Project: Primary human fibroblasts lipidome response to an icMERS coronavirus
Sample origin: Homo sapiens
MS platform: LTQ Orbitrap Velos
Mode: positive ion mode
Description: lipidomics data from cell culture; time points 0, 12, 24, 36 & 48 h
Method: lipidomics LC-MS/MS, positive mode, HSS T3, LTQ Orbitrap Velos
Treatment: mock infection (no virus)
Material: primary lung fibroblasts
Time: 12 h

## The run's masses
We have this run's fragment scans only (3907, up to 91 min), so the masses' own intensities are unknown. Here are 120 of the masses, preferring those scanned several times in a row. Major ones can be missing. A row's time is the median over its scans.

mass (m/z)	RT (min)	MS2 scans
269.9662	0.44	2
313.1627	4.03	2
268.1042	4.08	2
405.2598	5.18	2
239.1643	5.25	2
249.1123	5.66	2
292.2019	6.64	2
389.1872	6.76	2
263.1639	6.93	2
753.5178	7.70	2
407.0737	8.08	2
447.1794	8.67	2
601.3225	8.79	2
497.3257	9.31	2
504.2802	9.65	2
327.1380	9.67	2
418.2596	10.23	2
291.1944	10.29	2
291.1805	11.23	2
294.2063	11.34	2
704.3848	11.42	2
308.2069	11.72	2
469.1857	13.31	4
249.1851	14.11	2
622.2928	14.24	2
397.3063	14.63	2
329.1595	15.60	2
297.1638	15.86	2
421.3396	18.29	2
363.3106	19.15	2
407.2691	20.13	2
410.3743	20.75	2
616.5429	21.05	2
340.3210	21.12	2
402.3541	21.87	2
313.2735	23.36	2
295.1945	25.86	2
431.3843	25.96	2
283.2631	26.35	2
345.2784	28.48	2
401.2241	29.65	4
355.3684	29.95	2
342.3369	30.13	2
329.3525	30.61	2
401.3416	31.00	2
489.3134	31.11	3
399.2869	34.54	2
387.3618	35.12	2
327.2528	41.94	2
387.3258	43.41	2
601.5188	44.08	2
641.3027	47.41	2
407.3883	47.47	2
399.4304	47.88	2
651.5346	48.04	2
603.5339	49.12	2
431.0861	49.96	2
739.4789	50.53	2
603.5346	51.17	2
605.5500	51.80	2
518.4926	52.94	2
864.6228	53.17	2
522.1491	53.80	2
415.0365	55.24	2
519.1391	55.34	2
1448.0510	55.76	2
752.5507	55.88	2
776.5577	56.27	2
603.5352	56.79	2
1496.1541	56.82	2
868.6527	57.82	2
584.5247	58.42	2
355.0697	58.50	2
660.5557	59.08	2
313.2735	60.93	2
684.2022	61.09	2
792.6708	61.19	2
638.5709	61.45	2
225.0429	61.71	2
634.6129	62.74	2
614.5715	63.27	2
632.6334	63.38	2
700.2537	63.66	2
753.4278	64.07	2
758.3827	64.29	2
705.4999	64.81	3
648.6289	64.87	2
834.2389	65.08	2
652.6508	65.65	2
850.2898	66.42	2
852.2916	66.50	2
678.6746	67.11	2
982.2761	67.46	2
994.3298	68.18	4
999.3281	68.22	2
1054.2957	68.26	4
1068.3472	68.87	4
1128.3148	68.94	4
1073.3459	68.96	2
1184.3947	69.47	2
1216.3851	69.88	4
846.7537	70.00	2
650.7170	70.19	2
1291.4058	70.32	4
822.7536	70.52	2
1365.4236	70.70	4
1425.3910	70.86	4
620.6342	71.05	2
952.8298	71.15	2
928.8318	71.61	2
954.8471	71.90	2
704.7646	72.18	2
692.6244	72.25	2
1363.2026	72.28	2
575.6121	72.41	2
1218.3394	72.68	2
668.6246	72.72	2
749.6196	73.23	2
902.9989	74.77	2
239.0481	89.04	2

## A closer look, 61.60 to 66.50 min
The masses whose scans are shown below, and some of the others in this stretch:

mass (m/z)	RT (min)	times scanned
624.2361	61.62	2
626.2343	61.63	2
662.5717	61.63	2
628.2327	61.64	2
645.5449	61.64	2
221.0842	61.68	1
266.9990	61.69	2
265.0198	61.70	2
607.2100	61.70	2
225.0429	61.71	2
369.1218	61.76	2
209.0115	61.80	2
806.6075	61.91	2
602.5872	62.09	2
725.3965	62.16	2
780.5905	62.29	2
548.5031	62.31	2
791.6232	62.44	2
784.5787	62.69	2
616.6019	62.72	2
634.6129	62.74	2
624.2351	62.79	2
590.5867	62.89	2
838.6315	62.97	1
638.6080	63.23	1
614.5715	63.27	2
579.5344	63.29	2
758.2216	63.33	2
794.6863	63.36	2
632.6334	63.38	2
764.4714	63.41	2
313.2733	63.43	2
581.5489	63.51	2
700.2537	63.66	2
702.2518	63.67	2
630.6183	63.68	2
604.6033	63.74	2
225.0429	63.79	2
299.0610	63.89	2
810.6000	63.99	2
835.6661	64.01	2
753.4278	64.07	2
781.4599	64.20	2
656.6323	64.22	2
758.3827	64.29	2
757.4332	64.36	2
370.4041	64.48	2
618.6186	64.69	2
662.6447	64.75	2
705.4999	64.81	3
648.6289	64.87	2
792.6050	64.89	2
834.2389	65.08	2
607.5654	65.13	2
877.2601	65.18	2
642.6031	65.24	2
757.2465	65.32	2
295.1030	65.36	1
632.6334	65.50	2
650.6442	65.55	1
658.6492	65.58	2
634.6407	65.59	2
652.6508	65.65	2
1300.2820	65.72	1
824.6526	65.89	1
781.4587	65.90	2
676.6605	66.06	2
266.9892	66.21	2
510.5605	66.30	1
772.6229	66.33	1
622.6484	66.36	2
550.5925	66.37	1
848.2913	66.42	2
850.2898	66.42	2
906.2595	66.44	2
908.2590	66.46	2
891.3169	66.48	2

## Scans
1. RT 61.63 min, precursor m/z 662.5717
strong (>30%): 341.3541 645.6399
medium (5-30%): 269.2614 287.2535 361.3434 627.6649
Ion formula C41H76NO5+; adduct and structure open. A better scan would help confirm this. Much of the strong signal is not assigned to this ion.

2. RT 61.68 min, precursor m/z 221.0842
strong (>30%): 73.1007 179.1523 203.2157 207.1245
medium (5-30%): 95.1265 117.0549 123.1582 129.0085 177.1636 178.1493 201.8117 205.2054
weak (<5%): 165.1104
Small ions: 117.0549 C5H9O3+, 73.1007 C5H13+.

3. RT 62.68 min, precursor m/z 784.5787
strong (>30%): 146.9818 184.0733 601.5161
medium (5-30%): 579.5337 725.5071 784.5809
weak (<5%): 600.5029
Best ion formula, uncertain: C42H84NNaO8P+. Estimated probability 0.63. Class: Glycerophospholipids.
Assigned peaks:
m/z 146.9818 C2H5NaO4P+
m/z 725.5071 C39H75NaO8P+ loss of C3H9N
m/z 784.5809 precursor

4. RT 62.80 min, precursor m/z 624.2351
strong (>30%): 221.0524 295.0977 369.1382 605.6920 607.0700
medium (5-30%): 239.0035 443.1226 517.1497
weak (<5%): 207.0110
Reads as siloxane background ion. A better scan would help confirm this. Estimated probability 0.93.

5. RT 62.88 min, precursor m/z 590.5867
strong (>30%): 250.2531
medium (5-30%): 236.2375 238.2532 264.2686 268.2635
Ion formula C39H76NO2+; adduct and structure open. Estimated probability 1.00. Class: Sphingolipids.
Assigned peaks:
m/z 236.2375 C16H30N+
m/z 238.2532 C16H32N+
m/z 250.2531 C17H32N+
m/z 264.2686 C18H34N+
m/z 268.2635 C17H34NO+

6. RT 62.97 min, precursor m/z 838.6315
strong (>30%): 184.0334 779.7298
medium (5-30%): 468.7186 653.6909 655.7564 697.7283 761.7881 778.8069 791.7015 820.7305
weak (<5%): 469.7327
Best ion formula, uncertain: C48H89NO8P+.

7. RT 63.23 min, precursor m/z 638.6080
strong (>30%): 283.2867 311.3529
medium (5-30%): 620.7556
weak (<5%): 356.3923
Best ion formula, uncertain: C40H80NO4+. A better scan would help confirm this.

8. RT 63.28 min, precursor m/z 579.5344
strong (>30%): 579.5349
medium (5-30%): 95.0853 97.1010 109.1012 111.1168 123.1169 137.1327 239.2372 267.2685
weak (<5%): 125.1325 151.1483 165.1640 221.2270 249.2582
Ion formula C37H71O4+; adduct and structure open. Estimated probability 1.00. Class: Glycerolipids.
Assigned peaks:
m/z 95.0853 C7H11+
m/z 97.1010 C7H13+
m/z 109.1012 C8H13+
m/z 111.1168 C8H15+
m/z 123.1169 C9H15+
m/z 125.1325 C9H17+
m/z 137.1327 C10H17+
m/z 151.1483 C11H19+
m/z 165.1640 C12H21+
m/z 221.2270 C16H29+
m/z 239.2372 C16H31O+
m/z 249.2582 C18H33+
m/z 267.2685 C18H35O+
m/z 579.5349 precursor

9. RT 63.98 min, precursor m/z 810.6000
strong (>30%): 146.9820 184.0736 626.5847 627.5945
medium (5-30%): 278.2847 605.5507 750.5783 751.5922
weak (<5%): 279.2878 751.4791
C46H85NO8P+; most likely C46H84NO8P as [M+H]+. No structure assigned. Estimated probability 0.96. Class: Glycerophospholipids.
Assigned peaks:
m/z 184.0736 C5H15NO4P+
m/z 278.2847 C19H36N+
m/z 605.5507 C39H73O4+
m/z 750.5783 C44H81NO6P+ loss of C2H4O2

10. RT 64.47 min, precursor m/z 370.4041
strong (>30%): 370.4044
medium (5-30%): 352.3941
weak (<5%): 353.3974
Ion formula C24H52NO+; adduct and structure open. Estimated probability 1.00.
Assigned peaks:
m/z 352.3941 C24H50N+ loss of H2O
m/z 370.4044 precursor

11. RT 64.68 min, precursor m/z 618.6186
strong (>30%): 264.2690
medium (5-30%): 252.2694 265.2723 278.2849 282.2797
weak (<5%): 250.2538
ceramide; Cer 18:1;O2/23:0; C41H81NO3; [M+H-H2O]+.
Assigned peaks:
m/z 250.2538 C17H32N+
m/z 252.2694 C17H34N+
m/z 264.2690 C18H34N+
m/z 278.2849 C19H36N+
m/z 282.2797 C18H36NO+

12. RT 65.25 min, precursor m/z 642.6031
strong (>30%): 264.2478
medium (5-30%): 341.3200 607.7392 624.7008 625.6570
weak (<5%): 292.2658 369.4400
Ion formula C39H80NO5+; adduct and structure open. Much of the strong signal is not assigned to this ion.

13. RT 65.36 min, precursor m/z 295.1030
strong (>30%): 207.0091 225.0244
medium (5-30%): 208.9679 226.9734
Best ion formula, uncertain: C12H23O4S2+. Much of the strong signal is not assigned to this ion.

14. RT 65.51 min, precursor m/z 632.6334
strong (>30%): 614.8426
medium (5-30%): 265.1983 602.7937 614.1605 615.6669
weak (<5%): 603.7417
Reads as inorganic or metal-containing ion. Estimated probability 0.65.

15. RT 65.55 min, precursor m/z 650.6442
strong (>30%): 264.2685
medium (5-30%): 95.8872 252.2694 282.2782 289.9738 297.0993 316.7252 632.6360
Level 3: Cer 18:1;O2/24:0 | C42H83NO3 | [M+H]+.
Assigned peaks:
m/z 252.2694 C17H34N+
m/z 264.2685 C18H34N+
m/z 282.2782 C18H36NO+
m/z 632.6360 C42H82NO2+ loss of H2O

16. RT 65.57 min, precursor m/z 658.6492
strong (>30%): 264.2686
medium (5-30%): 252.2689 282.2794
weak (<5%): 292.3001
Fragments are those of a ceramide. Mass fits Cer 18:1;O2/26:1, C44H85NO3, as [M+H-H2O]+.
Assigned peaks:
m/z 252.2689 C17H34N+
m/z 264.2686 C18H34N+
m/z 282.2794 C18H36NO+

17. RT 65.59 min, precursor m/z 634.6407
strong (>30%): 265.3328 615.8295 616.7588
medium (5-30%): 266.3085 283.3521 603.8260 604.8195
Best ion formula, uncertain: C42H82NO2+. What was isolated is the M+2 isotope of that ion.

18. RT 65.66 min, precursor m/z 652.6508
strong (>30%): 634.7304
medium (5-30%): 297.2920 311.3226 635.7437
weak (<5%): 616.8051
Reads as inorganic or metal-containing ion. Estimated probability 0.65.

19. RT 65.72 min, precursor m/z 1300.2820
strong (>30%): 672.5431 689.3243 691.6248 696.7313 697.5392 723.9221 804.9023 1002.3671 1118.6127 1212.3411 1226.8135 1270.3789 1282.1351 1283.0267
Best ion formula, uncertain: C84H167N2O6+. This ion alone may not settle the call. Much of the strong signal is not assigned to this ion.

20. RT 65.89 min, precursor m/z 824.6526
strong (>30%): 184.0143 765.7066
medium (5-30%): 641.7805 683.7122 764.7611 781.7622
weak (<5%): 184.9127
Best ion formula, uncertain: C48H91NO7P+. A better scan would help confirm this. Much of the strong signal is not assigned to this ion.

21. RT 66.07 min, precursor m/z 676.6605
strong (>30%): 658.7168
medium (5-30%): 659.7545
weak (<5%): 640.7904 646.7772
Ion formula C44H86NO3+; adduct and structure open. A better scan would help confirm this. Much of the strong signal is not assigned to this ion.

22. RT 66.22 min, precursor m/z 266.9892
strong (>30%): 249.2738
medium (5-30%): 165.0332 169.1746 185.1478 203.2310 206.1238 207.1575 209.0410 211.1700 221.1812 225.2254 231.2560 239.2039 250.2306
Reads as inorganic or metal-containing ion. A better scan would help confirm this. Estimated probability 0.78.

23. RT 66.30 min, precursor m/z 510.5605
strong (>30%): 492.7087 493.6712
Ion formula C34H72NO+; adduct and structure open. A better scan would help confirm this.

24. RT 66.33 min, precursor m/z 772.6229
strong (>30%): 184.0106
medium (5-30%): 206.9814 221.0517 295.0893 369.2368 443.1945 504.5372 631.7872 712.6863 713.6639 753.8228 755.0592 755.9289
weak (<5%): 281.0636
Best ion formula, uncertain: C44H87NO7P+. A better scan would help confirm this. Much of the strong signal is not assigned to this ion.

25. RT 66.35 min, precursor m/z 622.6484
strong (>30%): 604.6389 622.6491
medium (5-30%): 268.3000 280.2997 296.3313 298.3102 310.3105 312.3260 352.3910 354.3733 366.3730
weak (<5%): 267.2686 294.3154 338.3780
C41H84NO2+; most likely C41H83NO2 as [M+H]+. No structure assigned. A better scan would help confirm this. Estimated probability 0.78.
Assigned peaks:
m/z 267.2686 C18H35O+
m/z 268.3000 C18H38N+
m/z 280.2997 C19H38N+
m/z 294.3154 C20H40N+
m/z 296.3313 C20H42N+
m/z 298.3102 C19H40NO+
m/z 310.3105 C20H40NO+
m/z 312.3260 C20H42NO+
m/z 338.3780 C23H48N+
m/z 354.3733 C23H48NO+
m/z 366.3730 C24H48NO+
m/z 604.6389 C41H82NO+ loss of H2O
m/z 622.6491 precursor

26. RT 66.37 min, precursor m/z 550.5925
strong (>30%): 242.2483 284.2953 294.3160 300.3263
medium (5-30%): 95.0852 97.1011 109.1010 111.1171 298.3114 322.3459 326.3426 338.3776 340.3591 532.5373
Best ion formula, uncertain: C37H76NO+. Estimated probability 0.57.
Assigned peaks:
m/z 95.0852 C7H11+
m/z 97.1011 C7H13+
m/z 109.1010 C8H13+
m/z 111.1171 C8H15+
m/z 242.2483 C15H32NO+
m/z 284.2953 C18H38NO+
m/z 294.3160 C20H40N+
m/z 298.3114 C19H40NO+
m/z 300.3263 C19H42NO+
m/z 322.3459 C22H44N+
m/z 326.3426 C21H44NO+
m/z 338.3776 C23H48N+
Chance of each structure for C37H75NO [M+H]+:
10% N-octadecylnonadecanamide, CCCCCCCCCCCCCCCCCCNC(=O)CCCCCCCCCCCCCCCCCC
4% CCCCCCCCCCCCCCCCCCCCCCNC(=O)CCCCCCCCCCCCCC (in silico)
3% N-heptadecylicosanamide, CCCCCCCCCCCCCCCCCCCC(=O)NCCCCCCCCCCCCCCCCC
3% CCCCCCCCCCCCCCCCCCCNC(=O)CCCCCCCCCCCCCCCCC (in silico)
80% other

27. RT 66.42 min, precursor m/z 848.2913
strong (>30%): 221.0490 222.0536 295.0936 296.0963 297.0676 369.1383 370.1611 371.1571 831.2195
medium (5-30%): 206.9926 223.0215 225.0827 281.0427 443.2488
Reads as siloxane background ion. A better scan would help confirm this. Estimated probability 0.93.

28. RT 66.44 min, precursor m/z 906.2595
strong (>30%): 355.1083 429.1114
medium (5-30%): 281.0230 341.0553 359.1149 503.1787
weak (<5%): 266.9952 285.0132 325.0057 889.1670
Reads as siloxane background ion. A better scan would help confirm this. Estimated probability 0.93.

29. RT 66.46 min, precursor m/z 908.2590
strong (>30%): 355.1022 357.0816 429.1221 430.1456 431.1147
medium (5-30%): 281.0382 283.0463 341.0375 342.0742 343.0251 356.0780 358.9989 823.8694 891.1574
Reads as siloxane background ion. A better scan would help confirm this. Estimated probability 0.93.

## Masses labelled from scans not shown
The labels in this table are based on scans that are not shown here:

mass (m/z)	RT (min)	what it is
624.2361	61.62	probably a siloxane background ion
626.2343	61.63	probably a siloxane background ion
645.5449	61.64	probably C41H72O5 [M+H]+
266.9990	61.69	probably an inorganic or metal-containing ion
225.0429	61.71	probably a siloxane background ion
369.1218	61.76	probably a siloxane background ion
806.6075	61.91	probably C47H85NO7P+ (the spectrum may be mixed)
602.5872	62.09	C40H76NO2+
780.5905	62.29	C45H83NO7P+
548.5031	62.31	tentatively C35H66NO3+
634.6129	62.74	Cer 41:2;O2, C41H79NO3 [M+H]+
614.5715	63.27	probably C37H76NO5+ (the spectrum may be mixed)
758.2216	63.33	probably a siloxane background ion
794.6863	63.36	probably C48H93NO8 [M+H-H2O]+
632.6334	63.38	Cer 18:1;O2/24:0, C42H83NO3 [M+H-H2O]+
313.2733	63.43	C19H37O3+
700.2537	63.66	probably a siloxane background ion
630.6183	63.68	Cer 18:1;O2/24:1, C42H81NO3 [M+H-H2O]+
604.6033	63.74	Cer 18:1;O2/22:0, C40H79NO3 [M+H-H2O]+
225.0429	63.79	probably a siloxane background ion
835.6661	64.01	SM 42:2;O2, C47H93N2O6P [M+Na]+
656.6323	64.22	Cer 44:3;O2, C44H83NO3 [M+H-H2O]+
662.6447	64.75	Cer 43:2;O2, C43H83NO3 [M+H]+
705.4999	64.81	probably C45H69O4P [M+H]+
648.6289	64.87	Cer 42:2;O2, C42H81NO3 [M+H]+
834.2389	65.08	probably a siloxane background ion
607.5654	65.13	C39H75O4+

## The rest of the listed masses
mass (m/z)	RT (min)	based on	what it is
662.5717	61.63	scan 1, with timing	probably [M+NH4]+ of the molecule that gives 645.5449 (C41H72O5)
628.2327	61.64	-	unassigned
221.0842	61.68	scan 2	unassigned
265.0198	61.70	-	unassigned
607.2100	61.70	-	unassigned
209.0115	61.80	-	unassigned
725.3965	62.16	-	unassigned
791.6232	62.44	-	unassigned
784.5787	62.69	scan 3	tentatively C42H84NNaO8P+
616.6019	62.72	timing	probably [M+H-H2O]+ of the molecule that gives 634.6129 (Cer 41:2;O2)
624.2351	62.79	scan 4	probably a siloxane background ion
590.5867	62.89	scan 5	C39H76NO2+
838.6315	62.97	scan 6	tentatively C48H89NO8P+
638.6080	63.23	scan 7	tentatively C40H80NO4+
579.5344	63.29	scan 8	C37H71O4+
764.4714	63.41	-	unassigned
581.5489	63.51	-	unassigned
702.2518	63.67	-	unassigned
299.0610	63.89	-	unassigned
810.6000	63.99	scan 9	probably C46H84NO8P [M+H]+
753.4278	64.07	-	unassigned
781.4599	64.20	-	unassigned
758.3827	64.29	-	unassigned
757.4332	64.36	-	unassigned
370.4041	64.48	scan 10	C24H52NO+
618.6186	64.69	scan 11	Cer 18:1;O2/23:0, C41H81NO3 [M+H-H2O]+
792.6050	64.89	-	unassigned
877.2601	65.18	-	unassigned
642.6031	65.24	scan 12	probably C39H80NO5+ (the spectrum may be mixed)
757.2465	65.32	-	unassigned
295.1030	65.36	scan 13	tentatively C12H23O4S2+ (the spectrum may be mixed)
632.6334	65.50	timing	probably [M+H-H2O]+ of the molecule that gives 650.6442 (Cer 18:1;O2/24:0)
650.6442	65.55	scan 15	Cer 18:1;O2/24:0, C42H83NO3 [M+H]+
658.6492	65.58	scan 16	Cer 18:1;O2/26:1, C44H85NO3 [M+H-H2O]+
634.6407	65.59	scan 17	perhaps an isotope peak of C42H82NO2+
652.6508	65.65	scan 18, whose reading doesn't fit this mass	unassigned
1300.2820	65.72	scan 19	tentatively C84H167N2O6+ (the spectrum may be mixed)
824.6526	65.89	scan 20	tentatively C48H91NO7P+ (the spectrum may be mixed)
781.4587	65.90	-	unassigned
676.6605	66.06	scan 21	probably C44H86NO3+ (the spectrum may be mixed)
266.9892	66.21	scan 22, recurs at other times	probably an inorganic or metal-containing ion (perhaps background, or a peak's tail)
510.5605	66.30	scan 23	probably C34H72NO+
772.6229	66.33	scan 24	tentatively C44H87NO7P+ (the spectrum may be mixed)
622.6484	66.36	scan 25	probably C41H83NO2 [M+H]+
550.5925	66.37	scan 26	tentatively C37H76NO+
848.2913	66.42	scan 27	probably a siloxane background ion
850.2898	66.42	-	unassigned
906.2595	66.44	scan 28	probably a siloxane background ion
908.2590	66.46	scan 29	probably a siloxane background ion
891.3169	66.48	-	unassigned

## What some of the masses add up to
- At 61.64 min, 2 masses probably come from one molecule, C41H72O5: 645.5449 [M+H]+ and 662.5717 [M+NH4]+.
- At 62.74 min, 2 masses probably come from one molecule, Cer 41:2;O2 (C41H79NO3): 634.6129 [M+H]+ and 616.6019 [M+H-H2O]+.
- At 65.55 min, 2 masses probably come from one molecule, Cer 18:1;O2/24:0 (C42H83NO3): 650.6442 [M+H]+ and 632.6334 [M+H-H2O]+.